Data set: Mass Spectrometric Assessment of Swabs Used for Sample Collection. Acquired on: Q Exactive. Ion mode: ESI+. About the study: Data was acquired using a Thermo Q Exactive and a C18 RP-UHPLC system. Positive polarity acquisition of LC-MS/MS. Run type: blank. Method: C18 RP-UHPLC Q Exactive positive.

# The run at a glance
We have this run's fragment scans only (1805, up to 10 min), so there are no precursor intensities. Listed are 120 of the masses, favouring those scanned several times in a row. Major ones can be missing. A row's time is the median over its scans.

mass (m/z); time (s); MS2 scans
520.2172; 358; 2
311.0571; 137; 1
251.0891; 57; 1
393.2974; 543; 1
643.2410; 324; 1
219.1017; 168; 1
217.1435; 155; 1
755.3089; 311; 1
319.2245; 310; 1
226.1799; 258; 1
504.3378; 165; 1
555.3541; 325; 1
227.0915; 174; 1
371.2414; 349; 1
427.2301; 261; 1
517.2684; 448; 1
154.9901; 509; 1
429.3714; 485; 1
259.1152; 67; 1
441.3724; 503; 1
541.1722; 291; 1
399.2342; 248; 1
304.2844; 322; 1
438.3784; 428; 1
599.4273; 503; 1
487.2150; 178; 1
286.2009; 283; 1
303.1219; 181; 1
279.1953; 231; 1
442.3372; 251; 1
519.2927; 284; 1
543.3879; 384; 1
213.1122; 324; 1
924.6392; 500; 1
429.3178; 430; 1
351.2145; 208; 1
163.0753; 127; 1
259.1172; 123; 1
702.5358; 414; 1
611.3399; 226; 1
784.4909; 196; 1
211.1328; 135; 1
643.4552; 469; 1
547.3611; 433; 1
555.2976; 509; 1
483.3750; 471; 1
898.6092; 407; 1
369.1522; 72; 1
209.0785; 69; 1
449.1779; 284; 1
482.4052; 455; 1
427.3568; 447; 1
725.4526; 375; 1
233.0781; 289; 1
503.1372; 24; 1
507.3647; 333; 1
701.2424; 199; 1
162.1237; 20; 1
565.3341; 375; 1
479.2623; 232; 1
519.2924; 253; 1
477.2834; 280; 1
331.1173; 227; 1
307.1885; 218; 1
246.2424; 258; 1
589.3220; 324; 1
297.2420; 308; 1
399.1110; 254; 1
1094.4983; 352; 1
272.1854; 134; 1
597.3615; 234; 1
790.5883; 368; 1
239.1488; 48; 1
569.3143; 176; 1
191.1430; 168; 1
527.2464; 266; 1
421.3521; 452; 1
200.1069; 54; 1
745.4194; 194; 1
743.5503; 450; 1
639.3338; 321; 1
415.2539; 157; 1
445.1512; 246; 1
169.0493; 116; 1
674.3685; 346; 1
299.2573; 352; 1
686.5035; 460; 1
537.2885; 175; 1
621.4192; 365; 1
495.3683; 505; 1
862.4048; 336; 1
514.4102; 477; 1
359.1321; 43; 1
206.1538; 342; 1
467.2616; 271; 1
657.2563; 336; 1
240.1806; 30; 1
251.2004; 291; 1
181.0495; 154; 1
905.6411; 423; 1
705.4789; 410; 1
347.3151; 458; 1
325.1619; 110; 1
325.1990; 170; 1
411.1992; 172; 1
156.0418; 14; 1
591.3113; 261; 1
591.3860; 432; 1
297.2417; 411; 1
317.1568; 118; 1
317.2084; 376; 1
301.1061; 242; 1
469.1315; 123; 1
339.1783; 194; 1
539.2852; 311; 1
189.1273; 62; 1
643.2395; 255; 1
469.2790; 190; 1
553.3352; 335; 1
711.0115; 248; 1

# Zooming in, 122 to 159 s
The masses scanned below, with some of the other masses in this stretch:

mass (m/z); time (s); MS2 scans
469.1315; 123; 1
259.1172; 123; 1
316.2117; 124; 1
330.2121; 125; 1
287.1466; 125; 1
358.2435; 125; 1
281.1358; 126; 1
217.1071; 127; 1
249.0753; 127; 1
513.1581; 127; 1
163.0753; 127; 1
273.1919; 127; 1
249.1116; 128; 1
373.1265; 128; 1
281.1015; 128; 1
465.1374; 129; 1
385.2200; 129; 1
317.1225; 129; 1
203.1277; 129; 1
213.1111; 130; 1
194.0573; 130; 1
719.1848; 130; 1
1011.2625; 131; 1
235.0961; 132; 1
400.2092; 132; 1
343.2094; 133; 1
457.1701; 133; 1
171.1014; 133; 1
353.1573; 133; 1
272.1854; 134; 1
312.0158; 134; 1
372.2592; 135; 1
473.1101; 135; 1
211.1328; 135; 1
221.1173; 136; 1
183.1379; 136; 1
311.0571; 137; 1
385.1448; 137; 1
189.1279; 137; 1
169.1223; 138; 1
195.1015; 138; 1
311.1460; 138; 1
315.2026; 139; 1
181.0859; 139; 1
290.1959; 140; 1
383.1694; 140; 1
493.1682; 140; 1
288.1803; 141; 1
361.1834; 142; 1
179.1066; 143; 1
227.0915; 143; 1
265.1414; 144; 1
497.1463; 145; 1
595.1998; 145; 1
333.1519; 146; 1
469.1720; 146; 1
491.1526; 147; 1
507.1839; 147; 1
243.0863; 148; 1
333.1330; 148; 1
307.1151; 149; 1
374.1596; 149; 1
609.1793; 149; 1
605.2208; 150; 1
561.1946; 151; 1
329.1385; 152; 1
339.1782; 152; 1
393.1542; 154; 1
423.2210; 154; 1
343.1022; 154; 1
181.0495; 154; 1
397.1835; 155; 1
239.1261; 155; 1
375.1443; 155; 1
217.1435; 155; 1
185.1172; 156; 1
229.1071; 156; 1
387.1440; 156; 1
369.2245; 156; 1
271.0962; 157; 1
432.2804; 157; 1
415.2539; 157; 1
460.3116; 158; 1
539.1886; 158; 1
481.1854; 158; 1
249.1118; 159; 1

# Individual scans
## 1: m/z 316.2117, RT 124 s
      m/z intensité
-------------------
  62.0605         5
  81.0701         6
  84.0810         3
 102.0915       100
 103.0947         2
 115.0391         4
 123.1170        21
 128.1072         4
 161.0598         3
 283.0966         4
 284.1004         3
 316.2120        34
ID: Likely formula C16H29NO5 ([M+H]+, ion C16H30NO5+). Confidence 0.91.
Structure candidates for C16H29NO5 [M+H]+, most likely first:
  COC(=O)CCC(=O)OCCN1C(C)(C)CC(O)CC1(C)C, p=0.11
  CC1(C)CC(OC(=O)CCCC(=O)O)CC(C)(C)N1CCO (in silico), p=0.03
  COC(=O)CCC(=O)OC1CC(C)(C)N(CCO)C(C)(C)C1 (in silico), p=0.03
  not listed, p=0.83

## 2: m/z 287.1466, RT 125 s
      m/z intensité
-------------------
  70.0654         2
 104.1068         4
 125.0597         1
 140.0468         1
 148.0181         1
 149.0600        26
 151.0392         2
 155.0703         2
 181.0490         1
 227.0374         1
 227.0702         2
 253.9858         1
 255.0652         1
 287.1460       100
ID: Small ions: 104.1068 C5H14NO+, 70.0654 C4H8N+. Possible markers: 104.1068 (choline).

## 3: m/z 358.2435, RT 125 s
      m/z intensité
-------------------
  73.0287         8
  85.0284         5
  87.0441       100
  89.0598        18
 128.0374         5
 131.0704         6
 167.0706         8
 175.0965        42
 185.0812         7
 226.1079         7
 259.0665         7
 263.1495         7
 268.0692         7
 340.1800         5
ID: Small ions: 131.0704 C6H11O3+, 89.0598 C4H9O2+, 87.0441 C4H7O2+, 85.0284 C4H5O2+, 73.0287 C3H5O2+. Possible markers: 89.0598 (polyethylene glycol unit).

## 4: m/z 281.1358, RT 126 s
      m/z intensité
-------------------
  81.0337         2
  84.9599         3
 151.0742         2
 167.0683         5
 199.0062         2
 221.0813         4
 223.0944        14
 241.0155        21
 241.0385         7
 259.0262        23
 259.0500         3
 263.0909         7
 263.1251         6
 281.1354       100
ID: Mass differences fit H2O to 263.1251. Small ions: 81.0337 C5H5O+.

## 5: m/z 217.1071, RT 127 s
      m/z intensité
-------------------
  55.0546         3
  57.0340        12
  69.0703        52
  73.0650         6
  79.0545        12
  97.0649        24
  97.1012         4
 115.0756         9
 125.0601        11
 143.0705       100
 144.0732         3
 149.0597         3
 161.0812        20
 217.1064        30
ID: Tentative composition C10H17O5+. Confidence 0.59.

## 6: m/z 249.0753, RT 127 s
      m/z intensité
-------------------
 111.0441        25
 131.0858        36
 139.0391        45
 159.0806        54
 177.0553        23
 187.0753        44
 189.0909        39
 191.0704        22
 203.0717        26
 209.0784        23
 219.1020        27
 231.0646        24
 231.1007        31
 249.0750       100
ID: Ion formula C13H13O5+; adduct and structure open. Confidence 0.99.

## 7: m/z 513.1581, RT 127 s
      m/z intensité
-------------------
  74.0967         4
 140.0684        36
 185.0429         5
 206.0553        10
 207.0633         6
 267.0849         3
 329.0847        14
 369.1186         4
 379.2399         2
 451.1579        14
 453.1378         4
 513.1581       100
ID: Mass differences fit C2H4O2 to 453.1378. Assigned ions: 451.1579 C20H28NaO10+, 329.0847 C12H18NaO9+. Likely formula C21H30O13 ([M+Na]+, ion C21H30NaO13+). Confidence 0.97. Likely class: Saccharolipids.
Structure candidates for C21H30O13 [M+Na]+, most likely first:
  COc1cc(CO)cc(OC)c1OC1OC(COC(=O)CC(C)(O)CC(=O)O)C(O)C(O)C1O (in silico), p=0.15
  COc1cc(OC2OC(COC(=O)CC(C)(O)CC(=O)O)C(O)C(O)C2O)cc(OC)c1OC (in silico), p=0.06
  not listed, p=0.79

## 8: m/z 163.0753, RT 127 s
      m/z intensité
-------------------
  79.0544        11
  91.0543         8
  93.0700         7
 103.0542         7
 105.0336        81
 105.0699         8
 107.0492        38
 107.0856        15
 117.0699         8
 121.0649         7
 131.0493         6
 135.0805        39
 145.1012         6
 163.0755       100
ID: Peaks explained: 135.0805 C9H11O+, 107.0492 C7H7O+, 105.0336 C7H5O+. Ion formula C10H11O2+; adduct and structure open. Possibly formed in the source. Confidence 1.00.

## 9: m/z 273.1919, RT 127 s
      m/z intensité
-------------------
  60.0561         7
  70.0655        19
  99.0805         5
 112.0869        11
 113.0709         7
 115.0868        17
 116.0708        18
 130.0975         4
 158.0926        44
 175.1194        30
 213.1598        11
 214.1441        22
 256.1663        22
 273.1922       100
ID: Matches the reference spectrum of Arg-C6:0. Formula C12H24N4O3, ion [M+H]+, structure CCCCCC(=O)NC(CCCN=C(N)N)C(=O)O.

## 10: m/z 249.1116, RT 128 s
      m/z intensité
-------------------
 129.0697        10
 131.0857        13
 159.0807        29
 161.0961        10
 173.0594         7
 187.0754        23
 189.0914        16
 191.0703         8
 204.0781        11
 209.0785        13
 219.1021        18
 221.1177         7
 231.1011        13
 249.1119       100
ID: Peaks explained: 219.1021 C13H15O3+, 189.0914 C12H13O2+, 187.0754 C12H11O2+, 159.0807 C11H11O+. Ion formula C14H17O4+; adduct and structure open. Confidence 0.99.

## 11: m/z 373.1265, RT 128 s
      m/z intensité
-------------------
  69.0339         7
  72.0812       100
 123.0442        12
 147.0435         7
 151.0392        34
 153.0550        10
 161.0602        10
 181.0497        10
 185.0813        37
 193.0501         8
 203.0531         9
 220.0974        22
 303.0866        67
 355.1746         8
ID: Small ions: 153.0550 C8H9O3+, 123.0442 C7H7O2+, 72.0812 C4H10N+, 69.0339 C4H5O+.

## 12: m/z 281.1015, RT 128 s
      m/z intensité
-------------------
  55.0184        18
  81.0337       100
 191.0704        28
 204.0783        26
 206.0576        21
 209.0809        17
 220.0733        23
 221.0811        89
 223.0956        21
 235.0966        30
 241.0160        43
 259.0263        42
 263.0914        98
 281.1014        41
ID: Ion formula C14H17O6+; adduct and structure open. Confidence 0.99.

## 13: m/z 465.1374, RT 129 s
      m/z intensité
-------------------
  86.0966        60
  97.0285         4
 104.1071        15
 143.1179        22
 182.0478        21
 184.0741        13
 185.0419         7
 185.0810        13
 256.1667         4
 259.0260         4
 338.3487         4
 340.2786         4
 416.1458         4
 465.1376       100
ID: Small ions: 104.1071 C5H14NO+, 97.0285 C5H5O2+, 86.0966 C5H12N+. Possible markers: 104.1071 (choline).

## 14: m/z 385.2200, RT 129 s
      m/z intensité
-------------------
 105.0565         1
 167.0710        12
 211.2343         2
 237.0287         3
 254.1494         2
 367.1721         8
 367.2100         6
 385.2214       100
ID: Mass differences fit H2O to 367.2100. Small ions: 167.0710 C9H11O3+.

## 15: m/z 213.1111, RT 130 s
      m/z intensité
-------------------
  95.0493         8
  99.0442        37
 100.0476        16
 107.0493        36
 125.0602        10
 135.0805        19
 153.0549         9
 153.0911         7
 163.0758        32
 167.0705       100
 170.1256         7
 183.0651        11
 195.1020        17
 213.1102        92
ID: Mass differences fit H2O to 195.1020, C2H6O to 167.0705. Small ions: 153.0549 C8H9O3+, 135.0805 C9H11O+, 125.0602 C7H9O2+, 107.0493 C7H7O+, 99.0442 C5H7O2+. Candidate ion formulas, none certain: C11H17O4+, score 0.82. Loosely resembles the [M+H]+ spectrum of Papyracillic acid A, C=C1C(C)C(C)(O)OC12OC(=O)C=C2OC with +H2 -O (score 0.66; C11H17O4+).

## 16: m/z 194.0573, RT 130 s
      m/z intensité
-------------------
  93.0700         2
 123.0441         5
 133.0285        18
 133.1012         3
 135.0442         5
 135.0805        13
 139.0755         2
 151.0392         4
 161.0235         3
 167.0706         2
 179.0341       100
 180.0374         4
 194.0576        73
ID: Probably not a sample metabolite as such: calcium adduct ion, CaC4H14N2O4+. Confidence 0.63.

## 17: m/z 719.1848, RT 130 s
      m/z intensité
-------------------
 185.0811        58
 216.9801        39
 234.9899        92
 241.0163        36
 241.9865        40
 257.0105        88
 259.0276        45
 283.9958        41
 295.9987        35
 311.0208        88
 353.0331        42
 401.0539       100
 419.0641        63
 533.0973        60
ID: No confident match or formula.

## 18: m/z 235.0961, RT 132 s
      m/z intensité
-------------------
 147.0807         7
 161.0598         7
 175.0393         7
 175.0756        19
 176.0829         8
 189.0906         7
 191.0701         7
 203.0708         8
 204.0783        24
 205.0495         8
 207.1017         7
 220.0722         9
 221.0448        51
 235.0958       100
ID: Mass differences fit CO to 207.1017, CH4O to 203.0708, CH2O2 to 189.0906, C2H4O2 to 175.0756. Fragment formulas: 205.0495 C11H9O4+, 203.0708 C12H11O3+, 175.0756 C11H11O2+. Ion formula C13H15O4+; adduct and structure open. Confidence 1.00.
Structure candidates for C13H16O5 [M+H-H2O]+, most likely first:
  Methyl 3,4,5-trimethoxycinnamate, COC(=O)C=Cc1cc(OC)c(OC)c(OC)c1, p=0.15
  not listed, p=0.85

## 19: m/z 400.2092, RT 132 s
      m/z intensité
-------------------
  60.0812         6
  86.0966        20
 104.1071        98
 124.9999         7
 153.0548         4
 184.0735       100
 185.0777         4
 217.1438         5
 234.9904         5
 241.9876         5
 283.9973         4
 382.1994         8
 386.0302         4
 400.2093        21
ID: Tentatively the lipid LPC 8:0;O (C16H34NO8P, [M+H]+). Confidence 0.62.

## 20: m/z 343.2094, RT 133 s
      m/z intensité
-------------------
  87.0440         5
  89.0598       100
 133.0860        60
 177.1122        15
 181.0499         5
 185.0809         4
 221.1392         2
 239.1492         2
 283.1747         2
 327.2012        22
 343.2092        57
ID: Small ions: 133.0860 C6H13O3+, 89.0598 C4H9O2+, 87.0440 C4H7O2+. Possible markers: 133.0860 (polyethylene glycol unit), 89.0598 (polyethylene glycol unit). Candidate ion formulas, none certain: C18H31O6+, score 0.34.

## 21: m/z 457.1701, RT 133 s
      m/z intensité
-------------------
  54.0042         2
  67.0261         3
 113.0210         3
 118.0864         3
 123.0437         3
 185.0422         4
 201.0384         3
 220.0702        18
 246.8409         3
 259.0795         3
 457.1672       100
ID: Small ions: 118.0864 C5H12NO2+.

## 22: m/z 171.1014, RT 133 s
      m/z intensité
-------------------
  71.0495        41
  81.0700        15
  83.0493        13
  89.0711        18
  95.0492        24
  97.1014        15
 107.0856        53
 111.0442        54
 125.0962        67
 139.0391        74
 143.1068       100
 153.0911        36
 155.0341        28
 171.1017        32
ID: Mass differences fit H2O to 153.0911, CO to 143.1068, CH2O2 + H2O to 107.0856, C2H2O3 to 97.1014. Likely formula C9H14O3 ([M+H]+, ion C9H15O3+). Confidence 0.85.
Structure candidates for C9H14O3 [M+H]+, most likely first:
  3-butyl-5-hydroxy-5-methylfuran-2-one, CCCCC1=CC(C)(O)OC1=O, p=0.06
  4-butyl-3-hydroxy-2-methyl-2H-furan-5-one, CCCCC1=C(O)C(C)OC1=O, p=0.04
  5-pentanoyloxolan-2-one, CCCCC(=O)C1CCC(=O)O1, p=0.04
  not listed, p=0.86

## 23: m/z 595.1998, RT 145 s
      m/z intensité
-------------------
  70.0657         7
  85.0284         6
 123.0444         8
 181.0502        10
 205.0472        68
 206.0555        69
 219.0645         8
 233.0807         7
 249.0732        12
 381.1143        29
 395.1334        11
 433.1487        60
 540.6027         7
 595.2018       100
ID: Likely formula C26H36O14 ([M+Na]+, ion C26H36NaO14+). Confidence 0.98.
Structure candidates for C26H36O14 [M+Na]+, most likely first:
  COc1cc(CO)cc(OC)c1OC(CO)C(O)c1cc(OC)c(OC2OC(CO)C(O)C(O)C2O)c(OC)c1 (in silico), p=0.20
  not listed, p=0.80

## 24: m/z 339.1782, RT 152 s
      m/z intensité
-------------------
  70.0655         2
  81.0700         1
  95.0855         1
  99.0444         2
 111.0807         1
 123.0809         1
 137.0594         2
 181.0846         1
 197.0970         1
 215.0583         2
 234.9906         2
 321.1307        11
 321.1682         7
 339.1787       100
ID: Mass differences fit H2O to 321.1682. Small ions: 111.0807 C7H11O+, 99.0444 C5H7O2+, 95.0855 C7H11+, 81.0700 C6H9+, 70.0655 C4H8N+. Possible markers: 70.0655 (proline immonium).

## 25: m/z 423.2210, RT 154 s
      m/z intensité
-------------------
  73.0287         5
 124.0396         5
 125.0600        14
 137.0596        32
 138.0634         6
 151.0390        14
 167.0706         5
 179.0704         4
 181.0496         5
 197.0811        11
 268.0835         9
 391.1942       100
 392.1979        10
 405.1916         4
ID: Mass differences fit CH4O to 391.1942. Small ions: 125.0600 C7H9O2+, 124.0396 C6H6NO2+, 73.0287 C3H5O2+.

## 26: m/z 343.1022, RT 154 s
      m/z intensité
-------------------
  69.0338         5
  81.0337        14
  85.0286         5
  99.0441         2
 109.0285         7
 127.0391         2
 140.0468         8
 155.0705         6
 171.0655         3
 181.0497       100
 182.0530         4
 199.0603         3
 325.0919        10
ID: Mass differences fit H2O to 325.0919, C6H10O5 to 181.0497. Tentatively COc1cc(C(=O)OCC2OC(O)C(O)C(O)C2O)cc(OC)c1O or a related isomer (C15H20O10, [M+H-H2O]+). Confidence 0.52. Likely class: Tannins.
Structure candidates for C15H20O10 [M+H-H2O]+, most likely first:
  COc1cc(C(=O)OCC2OC(O)C(O)C(O)C2O)cc(OC)c1O, p=0.41
  Benzoic acid + 1O, 2MeO, O-Hex, COc1cc(C(=O)OC2OC(CO)C(O)C(O)C2O)cc(OC)c1O, p=0.05
  not listed, p=0.54

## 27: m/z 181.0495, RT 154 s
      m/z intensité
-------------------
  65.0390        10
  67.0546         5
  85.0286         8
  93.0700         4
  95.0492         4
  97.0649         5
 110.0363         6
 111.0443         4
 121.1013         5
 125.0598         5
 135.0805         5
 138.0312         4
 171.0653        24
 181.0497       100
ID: Mass differences fit C3H2O3 to 95.0492. Assigned product ions: 85.0286 C4H5O2+, 65.0390 C5H5+. Ion formula C9H9O4+; adduct and structure open. Possibly formed in the source. Confidence 1.00.

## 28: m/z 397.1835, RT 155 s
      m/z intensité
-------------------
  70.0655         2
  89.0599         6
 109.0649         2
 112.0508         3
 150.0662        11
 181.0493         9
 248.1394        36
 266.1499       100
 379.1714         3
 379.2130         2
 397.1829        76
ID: Tentative composition C18H30NaO8+. A better scan would help confirm this. Confidence 0.78.

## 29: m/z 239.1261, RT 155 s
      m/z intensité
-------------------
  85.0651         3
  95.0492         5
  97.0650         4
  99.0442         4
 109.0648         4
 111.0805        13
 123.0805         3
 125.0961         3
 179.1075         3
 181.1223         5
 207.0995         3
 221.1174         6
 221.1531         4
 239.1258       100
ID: Mass differences fit CH4O to 207.0995. Small ions: 111.0805 C7H11O+, 109.0648 C7H9O+, 99.0442 C5H7O2+, 97.0650 C6H9O+, 95.0492 C6H7O+. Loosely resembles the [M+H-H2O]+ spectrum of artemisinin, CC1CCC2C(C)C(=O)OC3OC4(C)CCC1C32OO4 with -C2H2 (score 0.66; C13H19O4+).

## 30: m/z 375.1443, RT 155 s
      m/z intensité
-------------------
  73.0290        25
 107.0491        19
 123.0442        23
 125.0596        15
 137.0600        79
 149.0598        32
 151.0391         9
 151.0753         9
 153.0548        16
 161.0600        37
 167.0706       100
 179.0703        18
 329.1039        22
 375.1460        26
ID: Mass differences fit C2H6O to 329.1039. Likely formula C20H22O7 ([M+H]+, ion C20H23O7+). Confidence 0.75.
Structure candidates, most likely first:
  COc1cc(C2Oc3c(OC)cc(C(=O)CCO)cc3C2CO)ccc1O as [M+H]+, p=0.38
  COc1cc(C(O)C(CO)Oc2ccc(C(=O)CCO)cc2OC)ccc1O as [M+H-H2O]+, p=0.04
  not listed, p=0.58

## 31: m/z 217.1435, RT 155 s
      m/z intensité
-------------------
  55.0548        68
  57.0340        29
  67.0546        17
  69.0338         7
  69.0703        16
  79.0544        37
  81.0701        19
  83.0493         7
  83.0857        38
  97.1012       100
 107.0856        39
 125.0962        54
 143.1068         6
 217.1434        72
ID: Tentatively the lipid MG 8:0;O (C11H22O5, [M+H-H2O]+). Confidence 0.78.

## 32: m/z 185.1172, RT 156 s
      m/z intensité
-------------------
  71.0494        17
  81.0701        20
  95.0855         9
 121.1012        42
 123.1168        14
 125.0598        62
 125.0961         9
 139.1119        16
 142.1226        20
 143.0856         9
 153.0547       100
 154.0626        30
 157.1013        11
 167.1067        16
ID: Mass differences fit H2O to 167.1067, CH2O2 to 139.1119, CH2O2 + H2O to 121.1012. Fragments: 125.0598 C7H9O2+, 121.1012 C9H13+, 81.0701 C6H9+. Ion formula C10H17O3+; adduct and structure open. Confidence 0.99.

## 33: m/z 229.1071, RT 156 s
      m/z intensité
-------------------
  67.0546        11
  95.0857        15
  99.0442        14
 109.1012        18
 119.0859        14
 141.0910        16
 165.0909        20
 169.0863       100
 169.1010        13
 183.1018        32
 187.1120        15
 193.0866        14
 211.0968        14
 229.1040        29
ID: Assigned ions: 183.1018 C10H15O3+, 169.0863 C9H13O3+, 165.0909 C10H13O2+. Likely formula C11H16O5 ([M+H]+, ion C11H17O5+). Confidence 0.88.

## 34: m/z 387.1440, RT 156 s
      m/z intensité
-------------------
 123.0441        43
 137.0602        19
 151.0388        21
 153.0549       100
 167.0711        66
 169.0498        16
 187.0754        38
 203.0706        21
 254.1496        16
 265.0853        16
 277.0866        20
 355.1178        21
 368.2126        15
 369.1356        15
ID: Mass differences fit CH4O to 355.1178. Small ions: 167.0711 C9H11O3+, 153.0549 C8H9O3+, 137.0602 C8H9O2+, 123.0441 C7H7O2+.

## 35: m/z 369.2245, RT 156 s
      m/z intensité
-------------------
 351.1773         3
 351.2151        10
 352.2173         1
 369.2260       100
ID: Likely formula C18H34O6 ([M+Na]+, ion C18H34NaO6+). Confidence 0.99.
Structure candidates for C18H34O6 [M+Na]+, most likely first:
  Phloionic acid, O=C(O)CCCCCCCC(O)C(O)CCCCCCCC(=O)O, p=0.14
  13-(2,3-dihydroxycyclopentyl)-6,7-dihydroxytridecanoic acid, O=C(O)CCCCC(O)C(O)CCCCCCC1CCC(O)C1O, p=0.03
  not listed, p=0.83

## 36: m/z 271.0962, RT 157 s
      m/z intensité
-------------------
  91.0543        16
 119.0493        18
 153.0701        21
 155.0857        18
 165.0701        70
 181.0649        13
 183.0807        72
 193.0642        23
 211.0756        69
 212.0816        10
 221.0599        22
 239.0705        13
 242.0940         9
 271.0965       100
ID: Mass differences fit CH4O to 239.0705, C2H4O2 to 211.0756. Assigned ions: 221.0599 C15H9O2+, 211.0756 C14H11O2+, 193.0642 C14H9O+, 183.0807 C13H11O+, 165.0701 C13H9+, 153.0701 C12H9+. Tentatively COc1cc(C=Cc2ccc(O)c(C=O)c2)ccc1O or a related isomer (C16H14O4, [M+H]+). Confidence 0.50.
Structure candidates for C16H14O4 [M+H]+, most likely first:
  COc1cc(C=Cc2ccc(O)c(C=O)c2)ccc1O, p=0.12
  COc1cc(C=Cc2ccc(O)cc2)cc(C=O)c1O (in silico), p=0.05
  not listed, p=0.83

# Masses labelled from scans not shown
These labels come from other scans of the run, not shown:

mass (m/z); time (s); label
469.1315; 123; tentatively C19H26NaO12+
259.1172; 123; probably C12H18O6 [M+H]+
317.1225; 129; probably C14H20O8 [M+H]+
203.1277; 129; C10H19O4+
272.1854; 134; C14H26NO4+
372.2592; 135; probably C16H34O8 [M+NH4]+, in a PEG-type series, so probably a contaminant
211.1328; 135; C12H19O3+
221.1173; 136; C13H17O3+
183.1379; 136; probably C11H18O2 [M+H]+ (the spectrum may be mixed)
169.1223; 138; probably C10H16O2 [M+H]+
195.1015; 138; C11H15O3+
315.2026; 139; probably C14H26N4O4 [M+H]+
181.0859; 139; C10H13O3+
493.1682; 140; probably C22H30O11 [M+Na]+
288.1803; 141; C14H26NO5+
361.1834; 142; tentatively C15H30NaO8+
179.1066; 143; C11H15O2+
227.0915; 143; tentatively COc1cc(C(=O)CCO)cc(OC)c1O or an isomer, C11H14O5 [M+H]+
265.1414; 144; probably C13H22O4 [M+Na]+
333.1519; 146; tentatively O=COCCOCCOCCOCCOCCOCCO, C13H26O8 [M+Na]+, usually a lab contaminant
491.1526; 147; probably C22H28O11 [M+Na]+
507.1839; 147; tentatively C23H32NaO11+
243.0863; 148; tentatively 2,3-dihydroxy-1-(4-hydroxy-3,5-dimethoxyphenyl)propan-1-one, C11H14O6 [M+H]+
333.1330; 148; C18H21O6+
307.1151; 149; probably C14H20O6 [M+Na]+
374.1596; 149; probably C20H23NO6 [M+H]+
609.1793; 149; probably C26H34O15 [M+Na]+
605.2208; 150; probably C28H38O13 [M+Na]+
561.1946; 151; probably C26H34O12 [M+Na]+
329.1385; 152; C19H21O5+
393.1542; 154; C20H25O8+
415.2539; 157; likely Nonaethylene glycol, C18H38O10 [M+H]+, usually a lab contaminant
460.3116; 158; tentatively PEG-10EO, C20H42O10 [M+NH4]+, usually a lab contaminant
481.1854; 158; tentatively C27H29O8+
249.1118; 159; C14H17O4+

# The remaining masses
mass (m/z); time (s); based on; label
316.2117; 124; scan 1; probably C16H29NO5 [M+H]+
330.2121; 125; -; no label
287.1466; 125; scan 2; no label
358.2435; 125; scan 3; no label
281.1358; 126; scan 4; no label
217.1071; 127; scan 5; tentatively C10H17O5+
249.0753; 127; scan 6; C13H13O5+
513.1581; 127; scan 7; probably C21H30O13 [M+Na]+
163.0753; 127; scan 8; C10H11O2+
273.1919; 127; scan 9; putatively Arg-C6:0, C12H24N4O3 [M+H]+
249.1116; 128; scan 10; C14H17O4+
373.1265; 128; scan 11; no label
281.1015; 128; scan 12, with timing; probably [M+H-2H2O]+ of the molecule that gives 317.1225 (C14H20O8)
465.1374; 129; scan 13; no label
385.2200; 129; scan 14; no label
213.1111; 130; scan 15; no label
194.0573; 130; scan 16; probably a calcium adduct ion
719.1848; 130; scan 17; no label
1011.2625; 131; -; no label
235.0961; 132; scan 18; C13H15O4+
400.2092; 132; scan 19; tentatively LPC 8:0;O, C16H34NO8P [M+H]+
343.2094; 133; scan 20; no label
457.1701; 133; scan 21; no label
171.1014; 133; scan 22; probably C9H14O3 [M+H]+
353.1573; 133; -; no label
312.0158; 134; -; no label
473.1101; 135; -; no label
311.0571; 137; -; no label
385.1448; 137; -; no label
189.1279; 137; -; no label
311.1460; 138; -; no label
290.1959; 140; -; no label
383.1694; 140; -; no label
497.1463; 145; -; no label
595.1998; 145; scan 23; probably C26H36O14 [M+Na]+
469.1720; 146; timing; probably [M+H]+ of the molecule that gives 491.1526 (C22H28O11)
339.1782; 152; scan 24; no label
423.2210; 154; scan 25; no label
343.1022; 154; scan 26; tentatively COc1cc(C(=O)OCC2OC(O)C(O)C(O)C2O)cc(OC)c1O or an isomer, C15H20O10 [M+H-H2O]+
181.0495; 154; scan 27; C9H9O4+
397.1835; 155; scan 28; tentatively C18H30NaO8+
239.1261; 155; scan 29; no label
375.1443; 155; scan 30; probably C20H22O7 [M+H]+
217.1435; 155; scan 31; tentatively MG 8:0;O, C11H22O5 [M+H-H2O]+
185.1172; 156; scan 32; C10H17O3+
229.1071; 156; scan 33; probably C11H16O5 [M+H]+
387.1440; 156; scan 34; no label
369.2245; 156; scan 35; probably C18H34O6 [M+Na]+
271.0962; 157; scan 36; tentatively COc1cc(C=Cc2ccc(O)c(C=O)c2)ccc1O or an isomer, C16H14O4 [M+H]+
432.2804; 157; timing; probably [M+NH4]+ of the molecule that gives 415.2539 (likely Nonaethylene glycol), usually a lab contaminant
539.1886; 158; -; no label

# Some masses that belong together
- At 129 s, 2 masses probably come from one molecule, C14H20O8: 317.1225 [M+H]+ and 281.1015 [M+H-2H2O]+.
- At 147 s, 2 masses probably come from one molecule, C22H28O11: 491.1526 [M+Na]+ and 469.1720 [M+H]+.
- At 157 s, 2 masses probably come from one molecule, likely Nonaethylene glycol (C18H38O10), usually a lab contaminant: 415.2539 [M+H]+ and 432.2804 [M+NH4]+.